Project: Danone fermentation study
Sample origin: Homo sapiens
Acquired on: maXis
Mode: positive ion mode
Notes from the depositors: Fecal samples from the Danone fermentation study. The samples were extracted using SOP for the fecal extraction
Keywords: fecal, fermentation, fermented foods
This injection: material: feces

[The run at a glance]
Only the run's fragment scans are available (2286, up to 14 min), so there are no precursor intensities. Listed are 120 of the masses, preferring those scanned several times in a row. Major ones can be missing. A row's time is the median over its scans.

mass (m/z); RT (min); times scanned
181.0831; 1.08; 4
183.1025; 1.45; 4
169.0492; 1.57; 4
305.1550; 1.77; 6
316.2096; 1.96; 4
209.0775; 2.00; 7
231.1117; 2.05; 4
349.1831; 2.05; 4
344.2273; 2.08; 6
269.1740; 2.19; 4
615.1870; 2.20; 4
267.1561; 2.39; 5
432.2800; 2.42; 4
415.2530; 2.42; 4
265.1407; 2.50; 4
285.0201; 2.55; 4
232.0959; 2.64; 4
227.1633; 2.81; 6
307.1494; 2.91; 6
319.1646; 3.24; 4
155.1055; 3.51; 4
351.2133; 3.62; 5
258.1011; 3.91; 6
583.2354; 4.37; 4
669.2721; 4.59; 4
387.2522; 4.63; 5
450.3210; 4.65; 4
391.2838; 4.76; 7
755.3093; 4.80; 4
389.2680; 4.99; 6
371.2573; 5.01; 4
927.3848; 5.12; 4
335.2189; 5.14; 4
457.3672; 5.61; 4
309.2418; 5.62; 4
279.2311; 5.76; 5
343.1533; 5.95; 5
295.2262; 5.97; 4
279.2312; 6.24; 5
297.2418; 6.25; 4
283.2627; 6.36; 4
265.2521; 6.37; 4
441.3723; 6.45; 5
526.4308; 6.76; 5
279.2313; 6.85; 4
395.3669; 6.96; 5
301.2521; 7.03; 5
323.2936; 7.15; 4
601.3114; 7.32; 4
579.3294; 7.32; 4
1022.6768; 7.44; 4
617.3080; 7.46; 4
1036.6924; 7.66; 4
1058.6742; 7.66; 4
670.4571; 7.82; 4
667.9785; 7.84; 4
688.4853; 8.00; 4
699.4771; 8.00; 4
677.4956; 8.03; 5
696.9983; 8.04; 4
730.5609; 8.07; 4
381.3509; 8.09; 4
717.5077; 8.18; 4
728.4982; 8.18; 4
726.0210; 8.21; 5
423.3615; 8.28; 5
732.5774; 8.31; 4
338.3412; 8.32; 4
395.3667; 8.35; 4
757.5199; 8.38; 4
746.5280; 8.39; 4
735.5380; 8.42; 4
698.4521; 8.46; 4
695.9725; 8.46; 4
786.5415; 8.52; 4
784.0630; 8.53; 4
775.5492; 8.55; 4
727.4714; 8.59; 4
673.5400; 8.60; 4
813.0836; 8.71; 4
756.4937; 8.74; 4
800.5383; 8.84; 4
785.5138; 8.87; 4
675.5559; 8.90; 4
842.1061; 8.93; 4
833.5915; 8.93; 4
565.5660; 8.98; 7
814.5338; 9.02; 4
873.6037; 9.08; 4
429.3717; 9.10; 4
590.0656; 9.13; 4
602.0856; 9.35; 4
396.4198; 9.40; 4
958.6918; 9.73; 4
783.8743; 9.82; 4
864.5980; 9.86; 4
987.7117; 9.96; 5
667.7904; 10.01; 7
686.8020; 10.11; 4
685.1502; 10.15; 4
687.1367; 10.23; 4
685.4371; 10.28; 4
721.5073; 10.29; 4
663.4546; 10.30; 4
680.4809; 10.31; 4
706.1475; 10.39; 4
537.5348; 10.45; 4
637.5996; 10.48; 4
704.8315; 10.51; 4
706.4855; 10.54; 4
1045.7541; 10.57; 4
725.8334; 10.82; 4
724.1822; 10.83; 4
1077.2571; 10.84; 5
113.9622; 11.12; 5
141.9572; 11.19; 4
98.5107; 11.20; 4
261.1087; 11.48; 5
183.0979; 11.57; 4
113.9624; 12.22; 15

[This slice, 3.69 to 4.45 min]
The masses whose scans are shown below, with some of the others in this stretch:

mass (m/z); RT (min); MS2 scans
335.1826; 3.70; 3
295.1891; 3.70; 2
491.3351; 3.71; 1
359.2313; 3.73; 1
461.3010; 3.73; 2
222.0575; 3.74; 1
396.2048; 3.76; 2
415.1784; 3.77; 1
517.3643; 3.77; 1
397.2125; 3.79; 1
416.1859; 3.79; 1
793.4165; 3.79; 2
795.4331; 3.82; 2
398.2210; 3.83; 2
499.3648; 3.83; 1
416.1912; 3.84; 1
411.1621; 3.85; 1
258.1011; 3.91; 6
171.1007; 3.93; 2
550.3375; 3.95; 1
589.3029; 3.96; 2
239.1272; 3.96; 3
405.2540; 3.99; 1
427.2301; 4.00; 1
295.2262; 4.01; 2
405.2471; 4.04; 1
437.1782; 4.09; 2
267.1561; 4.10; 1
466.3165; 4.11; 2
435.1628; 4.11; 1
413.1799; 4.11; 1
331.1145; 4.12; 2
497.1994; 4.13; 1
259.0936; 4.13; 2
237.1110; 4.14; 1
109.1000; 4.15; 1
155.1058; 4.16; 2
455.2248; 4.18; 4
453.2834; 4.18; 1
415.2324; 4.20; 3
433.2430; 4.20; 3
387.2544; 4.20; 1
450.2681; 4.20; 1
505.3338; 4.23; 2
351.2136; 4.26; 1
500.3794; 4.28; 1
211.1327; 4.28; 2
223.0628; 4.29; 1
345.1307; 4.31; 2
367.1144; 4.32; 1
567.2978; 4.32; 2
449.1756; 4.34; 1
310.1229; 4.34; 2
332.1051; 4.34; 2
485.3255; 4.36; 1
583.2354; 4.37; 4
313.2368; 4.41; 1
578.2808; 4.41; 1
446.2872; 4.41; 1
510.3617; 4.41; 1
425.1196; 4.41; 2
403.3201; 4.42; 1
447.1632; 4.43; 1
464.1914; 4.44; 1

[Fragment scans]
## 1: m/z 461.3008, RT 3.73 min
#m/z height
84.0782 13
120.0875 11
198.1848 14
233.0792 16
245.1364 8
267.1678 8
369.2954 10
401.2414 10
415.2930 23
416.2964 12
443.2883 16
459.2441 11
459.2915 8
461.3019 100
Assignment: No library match. No formula scored well. Neutral losses: H2O to 443.2883, CH2O2 to 415.2930.

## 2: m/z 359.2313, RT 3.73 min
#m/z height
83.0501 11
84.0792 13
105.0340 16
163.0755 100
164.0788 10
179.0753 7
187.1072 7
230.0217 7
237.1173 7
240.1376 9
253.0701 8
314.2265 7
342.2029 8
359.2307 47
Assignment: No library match. No formula scored well. Low-mass fragments fit 84.0792 C5H10N+.

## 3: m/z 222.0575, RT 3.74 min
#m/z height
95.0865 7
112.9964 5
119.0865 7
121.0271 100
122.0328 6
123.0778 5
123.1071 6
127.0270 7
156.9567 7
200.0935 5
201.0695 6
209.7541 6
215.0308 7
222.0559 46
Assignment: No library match. Ranked ion formulas (unconfirmed): C11H12NO2S+ 0.22.

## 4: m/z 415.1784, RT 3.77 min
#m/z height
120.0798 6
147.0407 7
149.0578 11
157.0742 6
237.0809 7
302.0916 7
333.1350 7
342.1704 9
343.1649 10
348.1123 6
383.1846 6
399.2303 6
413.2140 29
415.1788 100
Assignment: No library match. No formula scored well. Low-mass fragments fit 120.0798 C8H10N+.

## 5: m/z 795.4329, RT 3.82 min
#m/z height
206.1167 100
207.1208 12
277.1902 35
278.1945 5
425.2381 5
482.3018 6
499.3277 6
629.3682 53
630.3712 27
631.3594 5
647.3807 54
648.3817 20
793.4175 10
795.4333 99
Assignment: [M+H]+ of C46H58N4O8; best candidate, uncertain: O=C(CCc1ccc(O)cc1)NCCCN(CCCCN(CCCNC(=O)CCc1ccc(O)cc1)C(=O)CCc1ccc(O)cc1)C(=O)CCc1ccc(O)cc1.
Candidates for C46H58N4O8 [M+H]+, with the chance of each:
  0.53 O=C(CCc1ccc(O)cc1)NCCCN(CCCCN(CCCNC(=O)CCc1ccc(O)cc1)C(=O)CCc1ccc(O)cc1)C(=O)CCc1ccc(O)cc1
  0.47 other
Fragment ions:
  m/z 795.4333 precursor
  m/z 482.3018 C33H40NO2+
  m/z 277.1902 C16H25N2O2+
  m/z 206.1167 C12H16NO2+

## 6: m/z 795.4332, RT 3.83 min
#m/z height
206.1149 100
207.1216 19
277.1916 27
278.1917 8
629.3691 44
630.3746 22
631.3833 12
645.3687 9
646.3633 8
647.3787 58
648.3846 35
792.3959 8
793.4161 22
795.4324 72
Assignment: C46H59N4O8+; most likely C46H58N4O8 as [M+H]+. No structure assigned.
Candidates for C46H58N4O8 [M+H]+, with the chance of each:
  0.53 O=C(CCc1ccc(O)cc1)NCCCN(CCCCN(CCCNC(=O)CCc1ccc(O)cc1)C(=O)CCc1ccc(O)cc1)C(=O)CCc1ccc(O)cc1
  0.47 other
Fragment ions:
  m/z 795.4324 precursor
  m/z 648.3846 C39H54NO7+
  m/z 277.1916 C21H25+

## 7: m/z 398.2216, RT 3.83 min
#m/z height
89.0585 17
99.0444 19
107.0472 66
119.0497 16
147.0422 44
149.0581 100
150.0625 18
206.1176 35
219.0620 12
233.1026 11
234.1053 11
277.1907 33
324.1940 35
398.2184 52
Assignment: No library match. No formula scored well. Low-mass fragments fit 99.0444 C5H7O2+, 89.0585 C4H9O2+.

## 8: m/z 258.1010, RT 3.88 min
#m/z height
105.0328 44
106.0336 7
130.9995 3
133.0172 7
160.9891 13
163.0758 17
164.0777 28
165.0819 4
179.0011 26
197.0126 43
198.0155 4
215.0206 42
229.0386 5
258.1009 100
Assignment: Likely calcium adduct ion: CaC10H20NO4+.

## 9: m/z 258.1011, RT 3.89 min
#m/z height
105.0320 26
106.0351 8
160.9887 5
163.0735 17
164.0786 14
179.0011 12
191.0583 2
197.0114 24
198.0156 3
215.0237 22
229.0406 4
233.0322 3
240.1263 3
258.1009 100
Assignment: Likely calcium adduct ion: CaC10H20NO4+.

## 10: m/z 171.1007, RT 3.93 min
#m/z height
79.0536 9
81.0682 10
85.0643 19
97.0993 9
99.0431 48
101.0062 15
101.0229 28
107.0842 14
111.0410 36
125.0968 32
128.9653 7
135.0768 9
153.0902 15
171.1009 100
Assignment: Composition C9H15O3+; not identified further. This scan alone may not settle the call.
Fragment ions:
  m/z 171.1009 precursor
  m/z 153.0902 C9H13O2+
  m/z 107.0842 C8H11+
  m/z 101.0229 C4H5O3+
  m/z 99.0431 C5H7O2+
  m/z 85.0643 C5H9O+
  m/z 81.0682 C6H9+
  m/z 79.0536 C6H7+

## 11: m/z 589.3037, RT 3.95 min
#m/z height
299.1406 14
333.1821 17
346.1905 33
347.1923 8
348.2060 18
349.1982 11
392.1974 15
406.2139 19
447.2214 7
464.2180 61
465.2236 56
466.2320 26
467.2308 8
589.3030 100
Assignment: C33H41N4O6+; most likely C33H40N4O6 as [M+H]+. No structure assigned.
Candidates for C33H40N4O6 [M+H]+, with the chance of each:
  0.13 CC=C1C(=CC2=NC(=Cc3[nH]c(CC4NC(=O)C(CC)=C4C)c(C)c3CCC(=O)O)C(CCC(=O)O)=C2C)NC(=O)C1C (in silico)
  0.87 other
Fragment ions:
  m/z 589.3030 precursor
  m/z 465.2236 C28H33O6+
  m/z 447.2214 C22H31N4O6+
  m/z 406.2139 C29H28NO+
  m/z 392.1974 C28H26NO+
  m/z 348.2060 C22H26N3O+
  m/z 333.1821 C23H25O2+
  m/z 299.1406 C22H19O+

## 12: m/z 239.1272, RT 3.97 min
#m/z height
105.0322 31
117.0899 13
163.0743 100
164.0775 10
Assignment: C13H19O4+; most likely C13H18O4 as [M+H]+. No structure assigned.
Fragment ions:
  m/z 163.0743 C10H11O2+
  m/z 117.0899 C6H13O2+
  m/z 105.0322 C7H5O+

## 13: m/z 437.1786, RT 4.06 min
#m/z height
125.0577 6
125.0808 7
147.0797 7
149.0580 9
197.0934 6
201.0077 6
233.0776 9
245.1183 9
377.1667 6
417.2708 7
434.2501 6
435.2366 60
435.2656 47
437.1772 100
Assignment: Tentative composition C20H30NaO9+. This scan alone may not settle the call.

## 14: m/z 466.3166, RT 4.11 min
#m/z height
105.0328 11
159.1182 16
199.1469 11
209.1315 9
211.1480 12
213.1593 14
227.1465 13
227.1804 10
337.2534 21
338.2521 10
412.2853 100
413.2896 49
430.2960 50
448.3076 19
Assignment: Composition C26H44NO6+; not identified further. This scan alone may not settle the call.

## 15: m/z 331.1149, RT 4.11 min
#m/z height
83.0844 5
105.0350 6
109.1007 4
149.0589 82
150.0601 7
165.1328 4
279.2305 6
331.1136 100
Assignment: Tentative composition C16H20NaO6+. This scan alone may not settle the call.
Fragment ions:
  m/z 331.1136 precursor
  m/z 149.0589 C9H9O2+
  m/z 109.1007 C8H13+
  m/z 83.0844 C6H11+

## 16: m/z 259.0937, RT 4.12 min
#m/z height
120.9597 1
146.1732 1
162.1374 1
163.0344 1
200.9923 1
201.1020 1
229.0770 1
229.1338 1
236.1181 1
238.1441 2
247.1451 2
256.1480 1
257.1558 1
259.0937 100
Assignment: Tentative composition C13H16NaO4+. This scan alone may not settle the call.

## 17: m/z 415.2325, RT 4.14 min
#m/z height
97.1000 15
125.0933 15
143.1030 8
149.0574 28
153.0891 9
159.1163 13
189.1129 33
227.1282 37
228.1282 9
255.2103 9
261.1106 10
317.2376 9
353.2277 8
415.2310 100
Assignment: Composition C21H35O8+; not identified further. This scan alone may not settle the call.

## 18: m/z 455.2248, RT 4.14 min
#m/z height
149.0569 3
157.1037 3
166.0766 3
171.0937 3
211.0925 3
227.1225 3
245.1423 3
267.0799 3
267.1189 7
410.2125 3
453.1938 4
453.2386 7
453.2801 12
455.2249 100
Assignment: Tentative composition C21H36NaO9+. This scan alone may not settle the call.

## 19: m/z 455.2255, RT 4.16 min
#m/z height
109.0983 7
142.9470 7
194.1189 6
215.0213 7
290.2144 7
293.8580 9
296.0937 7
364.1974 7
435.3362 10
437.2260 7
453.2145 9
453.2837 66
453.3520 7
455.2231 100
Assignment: Tentative composition C21H36NaO9+. This scan alone may not settle the call.

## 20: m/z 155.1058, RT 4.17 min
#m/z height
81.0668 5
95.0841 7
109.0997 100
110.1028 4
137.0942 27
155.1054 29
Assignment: C9H15O2+; most likely C9H14O2 as [M+H]+. No structure assigned.
Candidates for C9H14O2 [M+H]+, with the chance of each:
  0.43 2-nonen-4-olide, CCCCCC1C=CC(=O)O1
  0.05 2-butan-2-yl-2,3-dihydropyran-6-one, CCC(C)C1CC=CC(=O)O1
  0.03 2-butyl-3-methyl-2H-furan-5-one, CCCCC1OC(=O)C=C1C
  0.49 other
Fragment ions:
  m/z 155.1054 precursor
  m/z 137.0942 C9H13O+
  m/z 109.0997 C8H13+
  m/z 95.0841 C7H11+

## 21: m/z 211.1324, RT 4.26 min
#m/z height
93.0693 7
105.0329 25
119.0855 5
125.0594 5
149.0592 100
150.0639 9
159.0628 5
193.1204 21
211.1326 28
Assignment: C12H19O3+; most likely C12H18O3 as [M+H]+. No structure assigned.
Fragment ions:
  m/z 211.1326 precursor
  m/z 193.1204 C12H17O2+
  m/z 149.0592 C9H9O2+
  m/z 125.0594 C7H9O2+
  m/z 119.0855 C9H11+
  m/z 105.0329 C7H5O+
  m/z 93.0693 C7H9+

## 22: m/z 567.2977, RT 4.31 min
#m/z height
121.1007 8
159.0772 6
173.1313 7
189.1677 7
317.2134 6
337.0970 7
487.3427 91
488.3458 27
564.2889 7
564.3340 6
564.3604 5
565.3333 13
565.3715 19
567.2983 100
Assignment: Tentative composition C30H47O8S+. This scan alone may not settle the call.

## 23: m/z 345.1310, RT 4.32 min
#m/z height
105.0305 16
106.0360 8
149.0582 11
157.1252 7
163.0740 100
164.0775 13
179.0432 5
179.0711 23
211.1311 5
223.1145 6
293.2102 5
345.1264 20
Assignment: C19H21O6+; most likely C19H20O6 as [M+H]+. No structure assigned. This scan alone may not settle the call.
Fragment ions:
  m/z 163.0740 C10H11O2+
  m/z 149.0582 C9H9O2+

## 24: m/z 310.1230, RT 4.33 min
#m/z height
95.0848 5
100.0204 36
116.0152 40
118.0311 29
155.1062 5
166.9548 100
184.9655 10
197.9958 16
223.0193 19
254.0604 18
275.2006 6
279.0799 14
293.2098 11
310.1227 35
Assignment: C12H25NO4PS+; most likely C12H24NO4PS as [M+H]+. No structure assigned.
Fragment ions:
  m/z 310.1227 precursor
  m/z 279.0799 C11H20O4PS+
  m/z 254.0604 C8H17NO4PS+
  m/z 197.9958 C4H9NO4PS+
  m/z 166.9548 C3H4O4PS+
  m/z 118.0311 C4H8NOS+
  m/z 116.0152 C4H6NOS+
  m/z 100.0204 C4H6NS+
  m/z 95.0848 C7H11+

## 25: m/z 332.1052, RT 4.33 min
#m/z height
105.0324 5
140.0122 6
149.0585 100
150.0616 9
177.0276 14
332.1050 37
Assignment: Comes out with scan 24, and together they fit one molecule, C12H24NO4PS, as [M+H]+ there and [M+Na]+ here. Going by this scan only: Tentative composition C18H19ClNO3+. This scan alone may not settle the call.
Fragment ions:
  m/z 332.1050 precursor
  m/z 149.0585 C9H9O2+
  m/z 105.0324 C7H5O+

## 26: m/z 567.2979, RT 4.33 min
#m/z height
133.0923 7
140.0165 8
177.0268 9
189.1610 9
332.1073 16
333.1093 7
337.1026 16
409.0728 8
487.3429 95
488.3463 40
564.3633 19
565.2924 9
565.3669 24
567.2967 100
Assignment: Tentative composition C30H47O8S+. This scan alone may not settle the call.

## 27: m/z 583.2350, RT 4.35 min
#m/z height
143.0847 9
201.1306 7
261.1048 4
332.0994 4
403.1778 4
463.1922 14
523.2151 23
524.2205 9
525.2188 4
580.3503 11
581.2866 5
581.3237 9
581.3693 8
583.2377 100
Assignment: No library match. No formula scored well. Low-mass fragments fit 143.0847 C11H11+.

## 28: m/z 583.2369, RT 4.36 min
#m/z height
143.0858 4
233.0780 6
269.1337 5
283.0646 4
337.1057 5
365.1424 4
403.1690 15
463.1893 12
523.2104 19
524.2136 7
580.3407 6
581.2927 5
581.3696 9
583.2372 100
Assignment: Tentative composition C28H39O13+.

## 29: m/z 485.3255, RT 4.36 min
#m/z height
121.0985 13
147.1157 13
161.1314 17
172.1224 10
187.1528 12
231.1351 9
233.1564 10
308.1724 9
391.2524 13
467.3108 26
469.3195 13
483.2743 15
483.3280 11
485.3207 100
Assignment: Composition C30H45O5+; not identified further.

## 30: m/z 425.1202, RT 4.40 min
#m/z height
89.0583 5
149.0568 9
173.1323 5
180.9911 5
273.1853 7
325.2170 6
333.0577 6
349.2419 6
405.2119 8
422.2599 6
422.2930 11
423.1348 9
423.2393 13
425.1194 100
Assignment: Tentative composition C21H22NaO8+. This scan alone may not settle the call.

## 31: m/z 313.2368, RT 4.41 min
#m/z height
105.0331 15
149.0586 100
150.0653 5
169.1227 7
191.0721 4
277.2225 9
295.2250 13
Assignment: Composition C18H33O4+; not identified further.
Fragment ions:
  m/z 295.2250 C18H31O3+
  m/z 149.0586 C9H9O2+
  m/z 105.0331 C7H5O+

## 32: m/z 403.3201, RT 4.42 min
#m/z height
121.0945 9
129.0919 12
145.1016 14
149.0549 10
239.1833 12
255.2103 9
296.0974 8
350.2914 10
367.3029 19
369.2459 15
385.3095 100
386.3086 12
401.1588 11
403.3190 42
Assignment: Composition C26H43O3+; not identified further.
Fragment ions:
  m/z 403.3190 precursor
  m/z 385.3095 C26H41O2+
  m/z 255.2103 C19H27+

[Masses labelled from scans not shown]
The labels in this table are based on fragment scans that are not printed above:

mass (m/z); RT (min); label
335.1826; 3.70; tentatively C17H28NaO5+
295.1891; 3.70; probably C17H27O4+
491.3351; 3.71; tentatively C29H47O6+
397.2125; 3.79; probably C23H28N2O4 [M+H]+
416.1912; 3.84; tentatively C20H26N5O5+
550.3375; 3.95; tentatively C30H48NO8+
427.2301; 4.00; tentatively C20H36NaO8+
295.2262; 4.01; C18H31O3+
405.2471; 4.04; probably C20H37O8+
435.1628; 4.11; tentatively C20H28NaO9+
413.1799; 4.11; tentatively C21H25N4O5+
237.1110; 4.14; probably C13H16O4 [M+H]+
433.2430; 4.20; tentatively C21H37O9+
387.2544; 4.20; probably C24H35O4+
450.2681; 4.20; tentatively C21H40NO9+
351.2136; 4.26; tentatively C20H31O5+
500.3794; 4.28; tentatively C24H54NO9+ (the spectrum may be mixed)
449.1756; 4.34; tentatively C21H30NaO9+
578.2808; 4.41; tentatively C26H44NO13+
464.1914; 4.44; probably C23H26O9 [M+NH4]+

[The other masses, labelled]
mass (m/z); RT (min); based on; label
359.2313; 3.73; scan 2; unassigned
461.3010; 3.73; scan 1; unassigned
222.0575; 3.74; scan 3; unassigned
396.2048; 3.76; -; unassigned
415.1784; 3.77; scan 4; unassigned
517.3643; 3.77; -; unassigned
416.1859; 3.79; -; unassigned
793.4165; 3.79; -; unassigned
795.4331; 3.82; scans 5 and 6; tentatively O=C(CCc1ccc(O)cc1)NCCCN(CCCCN(CCCNC(=O)CCc1ccc(O)cc1)C(=O)CCc1ccc(O)cc1)C(=O)CCc1ccc(O)cc1, C46H58N4O8 [M+H]+
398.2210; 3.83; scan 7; unassigned
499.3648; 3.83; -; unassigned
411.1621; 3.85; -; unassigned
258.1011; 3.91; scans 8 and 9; probably a calcium adduct ion
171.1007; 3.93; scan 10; probably C9H15O3+
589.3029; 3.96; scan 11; probably C33H40N4O6 [M+H]+
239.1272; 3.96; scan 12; probably C13H18O4 [M+H]+
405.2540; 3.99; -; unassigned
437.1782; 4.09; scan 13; tentatively C20H30NaO9+
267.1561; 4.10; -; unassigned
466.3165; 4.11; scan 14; probably C26H44NO6+
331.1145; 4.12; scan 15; tentatively C16H20NaO6+
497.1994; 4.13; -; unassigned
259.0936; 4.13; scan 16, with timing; probably [M+Na]+ of the molecule that gives 237.1110 (C13H16O4)
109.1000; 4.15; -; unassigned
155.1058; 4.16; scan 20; probably C9H14O2 [M+H]+
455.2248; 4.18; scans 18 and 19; tentatively C21H36NaO9+
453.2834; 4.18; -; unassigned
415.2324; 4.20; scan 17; probably C21H35O8+
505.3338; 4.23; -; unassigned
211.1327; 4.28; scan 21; probably C12H18O3 [M+H]+
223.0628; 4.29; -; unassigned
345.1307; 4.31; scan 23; probably C19H20O6 [M+H]+
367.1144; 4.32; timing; probably [M+Na]+ of the molecule that gives 345.1307 (C19H20O6)
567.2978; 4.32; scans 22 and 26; tentatively C30H47O8S+
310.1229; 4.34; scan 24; probably C12H24NO4PS [M+H]+
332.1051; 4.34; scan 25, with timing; tentatively C18H19ClNO3+, though it may just be [M+Na]+ of the molecule that gives 310.1229 (C12H24NO4PS)
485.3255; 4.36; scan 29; probably C30H45O5+
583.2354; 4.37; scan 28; tentatively C28H39O13+
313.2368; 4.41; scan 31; C18H33O4+
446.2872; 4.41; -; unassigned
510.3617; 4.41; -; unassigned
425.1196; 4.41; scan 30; tentatively C21H22NaO8+
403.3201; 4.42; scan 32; C26H43O3+
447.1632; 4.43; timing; probably [M+H]+ of the molecule that gives 464.1914 (C23H26O9)

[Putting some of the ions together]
- At 4.14 min, 2 masses probably come from one molecule, C13H16O4: 237.1110 [M+H]+ and 259.0936 [M+Na]+.
- At 4.31 min, 2 masses probably come from one molecule, C19H20O6: 345.1307 [M+H]+ and 367.1144 [M+Na]+.
- At 4.44 min, 2 masses probably come from one molecule, C23H26O9: 464.1914 [M+NH4]+ and 447.1632 [M+H]+.